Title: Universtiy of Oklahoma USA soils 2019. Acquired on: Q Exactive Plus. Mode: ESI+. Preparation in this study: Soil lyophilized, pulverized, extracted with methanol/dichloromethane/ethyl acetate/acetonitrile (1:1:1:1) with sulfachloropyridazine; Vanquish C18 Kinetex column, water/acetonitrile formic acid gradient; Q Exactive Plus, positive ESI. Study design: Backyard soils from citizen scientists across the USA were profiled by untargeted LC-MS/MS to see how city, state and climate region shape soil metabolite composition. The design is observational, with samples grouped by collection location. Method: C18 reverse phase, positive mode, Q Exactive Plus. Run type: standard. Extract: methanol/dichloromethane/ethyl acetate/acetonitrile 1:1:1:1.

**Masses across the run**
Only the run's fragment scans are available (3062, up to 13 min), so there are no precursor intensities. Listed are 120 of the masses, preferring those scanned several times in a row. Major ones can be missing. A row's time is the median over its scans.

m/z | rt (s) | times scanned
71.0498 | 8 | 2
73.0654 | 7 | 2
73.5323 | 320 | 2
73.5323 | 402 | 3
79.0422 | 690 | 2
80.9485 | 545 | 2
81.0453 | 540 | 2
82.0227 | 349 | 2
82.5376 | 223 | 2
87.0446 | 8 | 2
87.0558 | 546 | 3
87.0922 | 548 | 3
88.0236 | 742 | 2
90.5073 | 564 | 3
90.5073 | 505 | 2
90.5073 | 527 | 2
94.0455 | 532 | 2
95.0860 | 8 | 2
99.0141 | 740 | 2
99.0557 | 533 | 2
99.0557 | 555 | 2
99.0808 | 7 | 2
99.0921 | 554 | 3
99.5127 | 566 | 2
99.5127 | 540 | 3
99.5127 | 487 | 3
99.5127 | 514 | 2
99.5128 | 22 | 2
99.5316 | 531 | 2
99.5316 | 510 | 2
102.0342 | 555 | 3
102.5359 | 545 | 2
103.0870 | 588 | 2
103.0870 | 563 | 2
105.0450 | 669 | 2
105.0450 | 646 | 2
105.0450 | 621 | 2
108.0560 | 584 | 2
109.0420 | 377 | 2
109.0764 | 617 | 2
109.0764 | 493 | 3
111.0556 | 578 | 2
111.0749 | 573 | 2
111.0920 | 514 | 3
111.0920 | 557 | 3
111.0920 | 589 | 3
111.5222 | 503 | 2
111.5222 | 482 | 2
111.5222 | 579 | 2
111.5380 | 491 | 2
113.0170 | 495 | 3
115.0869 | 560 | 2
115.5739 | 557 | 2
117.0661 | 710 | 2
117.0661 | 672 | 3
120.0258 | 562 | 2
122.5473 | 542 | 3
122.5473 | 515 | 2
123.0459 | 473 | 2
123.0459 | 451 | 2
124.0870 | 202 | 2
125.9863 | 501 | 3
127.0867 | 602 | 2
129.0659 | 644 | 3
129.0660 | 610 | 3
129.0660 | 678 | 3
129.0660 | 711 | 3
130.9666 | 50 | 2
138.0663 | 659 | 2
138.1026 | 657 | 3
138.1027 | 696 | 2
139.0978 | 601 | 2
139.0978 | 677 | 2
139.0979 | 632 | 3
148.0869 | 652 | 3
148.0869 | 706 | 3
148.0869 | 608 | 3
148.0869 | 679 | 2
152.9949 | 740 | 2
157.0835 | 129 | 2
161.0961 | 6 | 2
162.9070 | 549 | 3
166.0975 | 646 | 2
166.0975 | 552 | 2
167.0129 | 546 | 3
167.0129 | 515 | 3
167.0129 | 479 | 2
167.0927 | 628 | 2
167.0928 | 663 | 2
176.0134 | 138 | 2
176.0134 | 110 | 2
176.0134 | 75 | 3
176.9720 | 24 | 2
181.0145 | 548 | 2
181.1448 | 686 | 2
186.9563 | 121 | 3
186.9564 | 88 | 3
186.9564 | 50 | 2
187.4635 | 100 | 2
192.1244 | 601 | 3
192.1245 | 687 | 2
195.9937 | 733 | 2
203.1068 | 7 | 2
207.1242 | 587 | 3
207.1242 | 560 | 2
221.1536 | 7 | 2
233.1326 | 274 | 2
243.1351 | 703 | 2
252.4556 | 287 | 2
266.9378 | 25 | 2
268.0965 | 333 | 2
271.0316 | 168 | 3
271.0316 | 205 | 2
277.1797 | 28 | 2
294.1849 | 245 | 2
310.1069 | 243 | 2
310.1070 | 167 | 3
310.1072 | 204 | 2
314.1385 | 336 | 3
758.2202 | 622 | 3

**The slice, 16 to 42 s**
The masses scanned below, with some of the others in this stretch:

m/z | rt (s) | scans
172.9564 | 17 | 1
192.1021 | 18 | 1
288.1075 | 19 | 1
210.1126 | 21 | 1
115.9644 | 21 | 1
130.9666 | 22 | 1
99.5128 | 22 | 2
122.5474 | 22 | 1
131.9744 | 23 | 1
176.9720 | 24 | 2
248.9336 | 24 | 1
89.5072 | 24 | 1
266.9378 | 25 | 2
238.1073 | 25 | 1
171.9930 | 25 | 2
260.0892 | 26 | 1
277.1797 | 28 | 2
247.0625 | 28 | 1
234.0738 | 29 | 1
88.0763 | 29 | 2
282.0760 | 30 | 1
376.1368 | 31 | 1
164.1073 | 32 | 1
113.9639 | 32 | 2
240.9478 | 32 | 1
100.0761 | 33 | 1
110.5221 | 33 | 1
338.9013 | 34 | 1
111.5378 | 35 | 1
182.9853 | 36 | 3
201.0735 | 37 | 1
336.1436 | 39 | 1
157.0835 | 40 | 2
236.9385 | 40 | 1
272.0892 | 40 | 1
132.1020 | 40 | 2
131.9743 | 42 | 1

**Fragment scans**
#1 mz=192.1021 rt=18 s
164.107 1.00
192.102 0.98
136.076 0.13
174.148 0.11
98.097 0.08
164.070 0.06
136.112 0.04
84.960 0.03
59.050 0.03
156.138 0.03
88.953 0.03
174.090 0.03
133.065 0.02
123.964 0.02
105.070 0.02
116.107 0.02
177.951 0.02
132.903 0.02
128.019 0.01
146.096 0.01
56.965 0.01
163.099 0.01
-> Ion formula C11H14NO2+; adduct and structure open.
Fragment ions: 192.102: C11H14NO2+ precursor | 164.107: C10H14NO+ (CO lost) | 164.070: C9H10NO2+ (C2H4 lost) | 136.076: C8H10NO+ (C3H4O lost)

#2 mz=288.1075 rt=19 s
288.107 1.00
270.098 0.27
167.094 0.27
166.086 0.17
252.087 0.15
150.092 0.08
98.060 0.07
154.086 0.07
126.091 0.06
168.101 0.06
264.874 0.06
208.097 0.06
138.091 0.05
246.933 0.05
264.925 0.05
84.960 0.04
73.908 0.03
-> Ion formula probably C12H18NO7+.
Fragment ions: 288.107: C12H18NO7+ precursor | 270.098: C12H16NO6+ (H2O lost) | 252.087: C12H14NO5+ (2 H2O lost) | 208.097: C11H14NO3+ (CH4O4 lost) | 167.094: C9H13NO2+• | 166.086: C9H12NO2+ (C3H6O5 lost) | 154.086: C8H12NO2+ (C4H6O5 lost) | 150.092: C9H12NO+ (C3H6O6 lost) | 138.091: C8H12NO+ (C4H6O6 lost) | 126.091: C7H12NO+ (C5H6O6 lost) | 98.060: C5H8NO+ (C7H10O6 lost)

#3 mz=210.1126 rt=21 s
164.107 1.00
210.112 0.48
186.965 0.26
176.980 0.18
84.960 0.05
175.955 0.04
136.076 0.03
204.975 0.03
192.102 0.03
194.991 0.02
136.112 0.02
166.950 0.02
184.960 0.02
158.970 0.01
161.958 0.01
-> Ion formula C11H16NO3+; adduct and structure open.
Fragment ions: 210.112: C11H16NO3+ precursor | 164.107: C10H14NO+ (CH2O2 lost)

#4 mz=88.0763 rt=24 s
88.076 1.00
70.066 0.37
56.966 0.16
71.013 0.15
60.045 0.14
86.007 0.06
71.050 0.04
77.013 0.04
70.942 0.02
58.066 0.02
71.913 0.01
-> Precursor loses NH3 to 71.050, H2O to 70.066, C2H4 to 60.045. By mass alone: 71.050 C4H7O+, 70.066 C4H8N+, 60.045 C2H6NO+. No formula scored well. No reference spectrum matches.

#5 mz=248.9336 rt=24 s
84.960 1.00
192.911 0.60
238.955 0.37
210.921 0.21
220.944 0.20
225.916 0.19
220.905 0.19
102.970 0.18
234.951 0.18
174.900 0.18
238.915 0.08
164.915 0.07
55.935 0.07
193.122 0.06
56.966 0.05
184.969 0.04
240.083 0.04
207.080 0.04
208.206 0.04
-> Likely inorganic or metal-containing ion.

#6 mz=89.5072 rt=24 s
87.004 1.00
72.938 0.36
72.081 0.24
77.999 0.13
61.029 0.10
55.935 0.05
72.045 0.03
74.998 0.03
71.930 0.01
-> No formula scored well. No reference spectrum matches.

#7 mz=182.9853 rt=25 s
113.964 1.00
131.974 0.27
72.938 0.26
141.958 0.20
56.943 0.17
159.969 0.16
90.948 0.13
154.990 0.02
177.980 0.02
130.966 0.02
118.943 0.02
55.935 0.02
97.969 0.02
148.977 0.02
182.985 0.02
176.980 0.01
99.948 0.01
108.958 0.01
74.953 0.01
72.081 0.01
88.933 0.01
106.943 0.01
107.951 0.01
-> Likely inorganic or metal-containing ion.

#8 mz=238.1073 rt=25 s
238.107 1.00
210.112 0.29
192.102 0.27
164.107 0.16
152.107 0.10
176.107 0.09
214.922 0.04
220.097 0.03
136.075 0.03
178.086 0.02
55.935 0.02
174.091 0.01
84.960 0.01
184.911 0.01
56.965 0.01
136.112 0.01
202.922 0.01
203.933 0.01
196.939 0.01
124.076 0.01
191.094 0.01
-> Ion C12H16NO4+, likely [M+H]+ of C12H15NO4; structure open.
Fragment ions: 238.107: C12H16NO4+ precursor | 220.097: C12H14NO3+ (H2O lost) | 210.112: C11H16NO3+ (CO lost) | 192.102: C11H14NO2+ (CH2O2 lost) | 178.086: C10H12NO2+ (C2H4O2 lost) | 176.107: C11H14NO+ (CH2O3 lost) | 164.107: C10H14NO+ (C2H2O3 lost) | 152.107: C9H14NO+ (C3H2O3 lost) | 136.075: C8H10NO+ (C4H6O3 lost)

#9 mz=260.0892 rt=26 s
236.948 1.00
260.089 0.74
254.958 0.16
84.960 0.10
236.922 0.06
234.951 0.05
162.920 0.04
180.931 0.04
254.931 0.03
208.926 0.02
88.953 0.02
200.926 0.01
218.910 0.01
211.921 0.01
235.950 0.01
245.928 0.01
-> Appears at about the same time as scan 8, and together they fit one molecule, C12H15NO4, as [M+H]+ there and [M+Na]+ here. The ion is then C12H15NNaO4+.

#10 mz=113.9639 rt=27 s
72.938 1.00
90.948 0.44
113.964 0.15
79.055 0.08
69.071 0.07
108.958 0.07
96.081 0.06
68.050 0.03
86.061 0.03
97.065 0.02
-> Likely iron adduct ion: FeC2H4NO+.

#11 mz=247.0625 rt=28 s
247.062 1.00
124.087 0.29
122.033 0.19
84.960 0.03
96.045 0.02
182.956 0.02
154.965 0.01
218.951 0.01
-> No formula scored well. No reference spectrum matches.

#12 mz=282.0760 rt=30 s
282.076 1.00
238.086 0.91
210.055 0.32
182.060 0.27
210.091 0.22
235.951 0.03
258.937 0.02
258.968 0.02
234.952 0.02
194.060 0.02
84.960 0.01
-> Ion C16H12NO4+, likely [M+H]+ of C16H11NO4; structure open.
Fragment ions: 282.076: C16H12NO4+ precursor | 238.086: C15H12NO2+ (CO2 lost) | 210.091: C14H12NO+ (C2O3 lost) | 210.055: C13H8NO2+ (C3H4O2 lost) | 182.060: C12H8NO+ (C4H4O3 lost)

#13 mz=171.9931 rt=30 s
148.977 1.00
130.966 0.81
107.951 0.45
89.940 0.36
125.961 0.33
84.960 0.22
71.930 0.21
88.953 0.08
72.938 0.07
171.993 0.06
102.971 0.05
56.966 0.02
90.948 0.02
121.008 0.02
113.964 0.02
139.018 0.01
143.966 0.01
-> Likely inorganic or metal-containing ion.

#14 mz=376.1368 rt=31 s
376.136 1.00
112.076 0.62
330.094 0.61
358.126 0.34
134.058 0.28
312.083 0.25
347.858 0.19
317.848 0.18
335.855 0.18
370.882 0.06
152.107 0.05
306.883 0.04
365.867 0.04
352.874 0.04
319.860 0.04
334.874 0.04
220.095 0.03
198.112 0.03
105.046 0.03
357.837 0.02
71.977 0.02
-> Ion formula probably C17H23NNaO7+. Another ion of the same compound would help confirm this.
Fragment ions: 376.136: C17H23NNaO7+ precursor | 358.126: C17H21NNaO6+ (H2O lost) | 330.094: C15H17NNaO6+ (C2H6O lost) | 220.095: C10H15NNaO3+ (C7H8O4 lost) | 198.112: C10H16NO3+ (C7H7NaO4 lost) | 152.107: C9H14NO+ | 134.058: C6H9NNaO+ | 112.076: C6H10NO+

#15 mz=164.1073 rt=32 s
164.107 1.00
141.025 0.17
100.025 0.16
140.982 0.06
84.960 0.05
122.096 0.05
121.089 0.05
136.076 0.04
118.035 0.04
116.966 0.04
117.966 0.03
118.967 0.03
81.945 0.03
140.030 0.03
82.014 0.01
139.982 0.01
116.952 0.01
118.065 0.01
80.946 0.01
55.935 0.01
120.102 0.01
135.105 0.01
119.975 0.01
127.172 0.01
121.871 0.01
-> Precursor loses C2H4 to 136.076, C2H2O to 122.096. By mass alone: 136.076 C8H10NO+, 122.096 C8H12N+, 118.065 C8H8N+. No formula scored well. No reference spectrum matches.

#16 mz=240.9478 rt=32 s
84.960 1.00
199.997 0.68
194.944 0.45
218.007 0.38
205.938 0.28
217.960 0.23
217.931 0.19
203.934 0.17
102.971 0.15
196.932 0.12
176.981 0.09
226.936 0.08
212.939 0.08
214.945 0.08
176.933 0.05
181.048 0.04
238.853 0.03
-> Likely inorganic or metal-containing ion.

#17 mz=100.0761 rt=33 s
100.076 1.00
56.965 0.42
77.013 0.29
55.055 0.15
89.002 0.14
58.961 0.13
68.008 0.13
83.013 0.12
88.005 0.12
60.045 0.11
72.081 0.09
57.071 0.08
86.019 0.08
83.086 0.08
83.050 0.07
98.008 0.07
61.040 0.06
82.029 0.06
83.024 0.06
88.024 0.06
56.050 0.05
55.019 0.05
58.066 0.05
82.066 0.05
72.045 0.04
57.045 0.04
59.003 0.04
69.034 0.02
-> Ion formula probably C5H10NO+. This scan alone may not settle the call.

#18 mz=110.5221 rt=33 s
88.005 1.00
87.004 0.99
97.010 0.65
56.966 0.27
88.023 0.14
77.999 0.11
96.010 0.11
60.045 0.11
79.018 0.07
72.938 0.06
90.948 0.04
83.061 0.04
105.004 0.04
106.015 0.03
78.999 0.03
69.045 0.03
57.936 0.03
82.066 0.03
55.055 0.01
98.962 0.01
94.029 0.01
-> No formula scored well. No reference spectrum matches.

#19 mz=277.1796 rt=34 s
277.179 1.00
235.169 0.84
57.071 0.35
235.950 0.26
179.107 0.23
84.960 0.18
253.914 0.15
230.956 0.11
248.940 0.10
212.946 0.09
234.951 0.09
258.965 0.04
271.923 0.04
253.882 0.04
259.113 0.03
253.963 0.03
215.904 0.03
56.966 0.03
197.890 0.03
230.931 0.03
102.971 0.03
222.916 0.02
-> Ion formula probably C17H25O3+. This scan alone may not settle the call.
Fragment ions: 277.179: C17H25O3+ precursor | 235.169: C15H23O2+ (C2H2O lost) | 179.107: C11H15O2+ (C6H10O lost) | 57.071: C4H9+

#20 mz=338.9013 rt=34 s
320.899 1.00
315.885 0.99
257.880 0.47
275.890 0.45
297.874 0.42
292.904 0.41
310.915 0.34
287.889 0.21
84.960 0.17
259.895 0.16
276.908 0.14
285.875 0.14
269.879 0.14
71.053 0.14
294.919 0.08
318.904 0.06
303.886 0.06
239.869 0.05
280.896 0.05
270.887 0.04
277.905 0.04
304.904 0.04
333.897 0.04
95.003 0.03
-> Likely inorganic or metal-containing ion.

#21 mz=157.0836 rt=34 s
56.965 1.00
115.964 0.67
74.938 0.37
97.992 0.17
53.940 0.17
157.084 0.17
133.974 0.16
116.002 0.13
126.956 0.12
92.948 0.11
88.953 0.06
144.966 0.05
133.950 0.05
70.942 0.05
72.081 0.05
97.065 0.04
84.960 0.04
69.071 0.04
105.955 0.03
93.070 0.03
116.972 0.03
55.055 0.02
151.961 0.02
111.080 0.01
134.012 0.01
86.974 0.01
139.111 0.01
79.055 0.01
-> Ion formula C6H14NaO3+; adduct and structure open. Another ion of the same compound would help confirm this. Much of the strong signal is not assigned to this ion.

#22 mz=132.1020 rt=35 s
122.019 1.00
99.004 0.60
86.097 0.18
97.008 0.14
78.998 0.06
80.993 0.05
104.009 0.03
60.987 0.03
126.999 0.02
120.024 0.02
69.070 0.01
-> Ion formula C6H14NO2+; adduct and structure open. Much of the strong signal is not assigned to this ion.

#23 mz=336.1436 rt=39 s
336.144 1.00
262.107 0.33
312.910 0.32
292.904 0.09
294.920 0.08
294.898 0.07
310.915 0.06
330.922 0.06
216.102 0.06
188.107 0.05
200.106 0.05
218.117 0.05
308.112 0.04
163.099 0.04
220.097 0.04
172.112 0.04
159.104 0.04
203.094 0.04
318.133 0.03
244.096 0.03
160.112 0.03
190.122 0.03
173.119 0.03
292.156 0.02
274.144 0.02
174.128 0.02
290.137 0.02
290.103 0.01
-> Ion formula probably C17H22NO6+. Another ion of the same compound would help confirm this.
Fragment ions: 336.144: C17H22NO6+ precursor | 318.133: C17H20NO5+ (H2O lost) | 308.112: C15H18NO6+ (C2H4 lost) | 292.156: C16H22NO4+ (CO2 lost) | 290.103: C15H16NO5+ (C2H6O lost) | 274.144: C16H20NO3+ (CH2O3 lost) | 262.107: C14H16NO4+ (C3H6O2 lost) | 244.096: C14H14NO3+ (C3H8O3 lost) | 220.097: C12H14NO3+ (C5H8O3 lost) | 218.117: C13H16NO2+ (C4H6O4 lost) | 216.102: C13H14NO2+ (C4H8O4 lost) | 203.094: C12H13NO2+• | 200.106: C13H14NO+ (C4H8O5 lost) | 190.122: C12H16NO+ (C5H6O5 lost) | 188.107: C12H14NO+ (C5H8O5 lost) | 174.128: C12H16N+ (C5H6O6 lost) | 172.112: C12H14N+ (C5H8O6 lost) | 163.099: C10H13NO+• | 160.112: C11H14N+ (C6H8O6 lost) | 159.104: C11H13N+•

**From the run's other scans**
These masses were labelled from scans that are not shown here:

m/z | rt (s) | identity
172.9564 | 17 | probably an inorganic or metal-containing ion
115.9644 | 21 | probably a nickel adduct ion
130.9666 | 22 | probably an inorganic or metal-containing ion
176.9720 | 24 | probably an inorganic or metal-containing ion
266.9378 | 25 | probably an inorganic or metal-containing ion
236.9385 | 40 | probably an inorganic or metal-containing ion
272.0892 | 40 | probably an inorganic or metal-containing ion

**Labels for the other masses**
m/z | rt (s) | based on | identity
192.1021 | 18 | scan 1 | C11H14NO2+
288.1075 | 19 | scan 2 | tentatively C12H18NO7+
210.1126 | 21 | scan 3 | C11H16NO3+
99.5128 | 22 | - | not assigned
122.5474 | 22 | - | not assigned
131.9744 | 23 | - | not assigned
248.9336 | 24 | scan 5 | probably an inorganic or metal-containing ion
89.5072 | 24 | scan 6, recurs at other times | not assigned (perhaps background, or a peak's tail)
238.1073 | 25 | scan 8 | probably C12H15NO4 [M+H]+
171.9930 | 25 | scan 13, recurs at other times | probably an inorganic or metal-containing ion (perhaps background, or a peak's tail)
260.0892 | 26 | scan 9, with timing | probably [M+Na]+ of the molecule that gives 238.1073 (C12H15NO4)
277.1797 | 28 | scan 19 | tentatively C17H25O3+
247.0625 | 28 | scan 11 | not assigned
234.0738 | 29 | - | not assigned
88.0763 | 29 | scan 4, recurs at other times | not assigned (perhaps background, or a peak's tail)
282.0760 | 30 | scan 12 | probably C16H11NO4 [M+H]+
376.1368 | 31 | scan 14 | tentatively C17H23NNaO7+
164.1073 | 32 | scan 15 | not assigned
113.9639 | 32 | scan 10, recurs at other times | probably an iron adduct ion (perhaps background, or a peak's tail)
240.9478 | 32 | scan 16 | probably an inorganic or metal-containing ion
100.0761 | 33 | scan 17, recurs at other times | tentatively C5H10NO+ (perhaps background, or a peak's tail)
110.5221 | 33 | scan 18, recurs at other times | not assigned (perhaps background, or a peak's tail)
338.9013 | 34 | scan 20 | probably an inorganic or metal-containing ion
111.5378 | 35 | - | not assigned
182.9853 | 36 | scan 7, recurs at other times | probably an inorganic or metal-containing ion (perhaps background, or a peak's tail)
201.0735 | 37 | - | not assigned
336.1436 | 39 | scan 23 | tentatively C17H22NO6+
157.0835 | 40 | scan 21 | probably C6H14NaO3+ (the spectrum may be mixed)
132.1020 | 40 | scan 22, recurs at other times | probably C6H14NO2+ (the spectrum may be mixed) (perhaps background, or a peak's tail)
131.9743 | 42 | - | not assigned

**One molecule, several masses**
- At 25 s, 2 masses probably come from one molecule, C12H15NO4: 238.1073 [M+H]+ and 260.0892 [M+Na]+.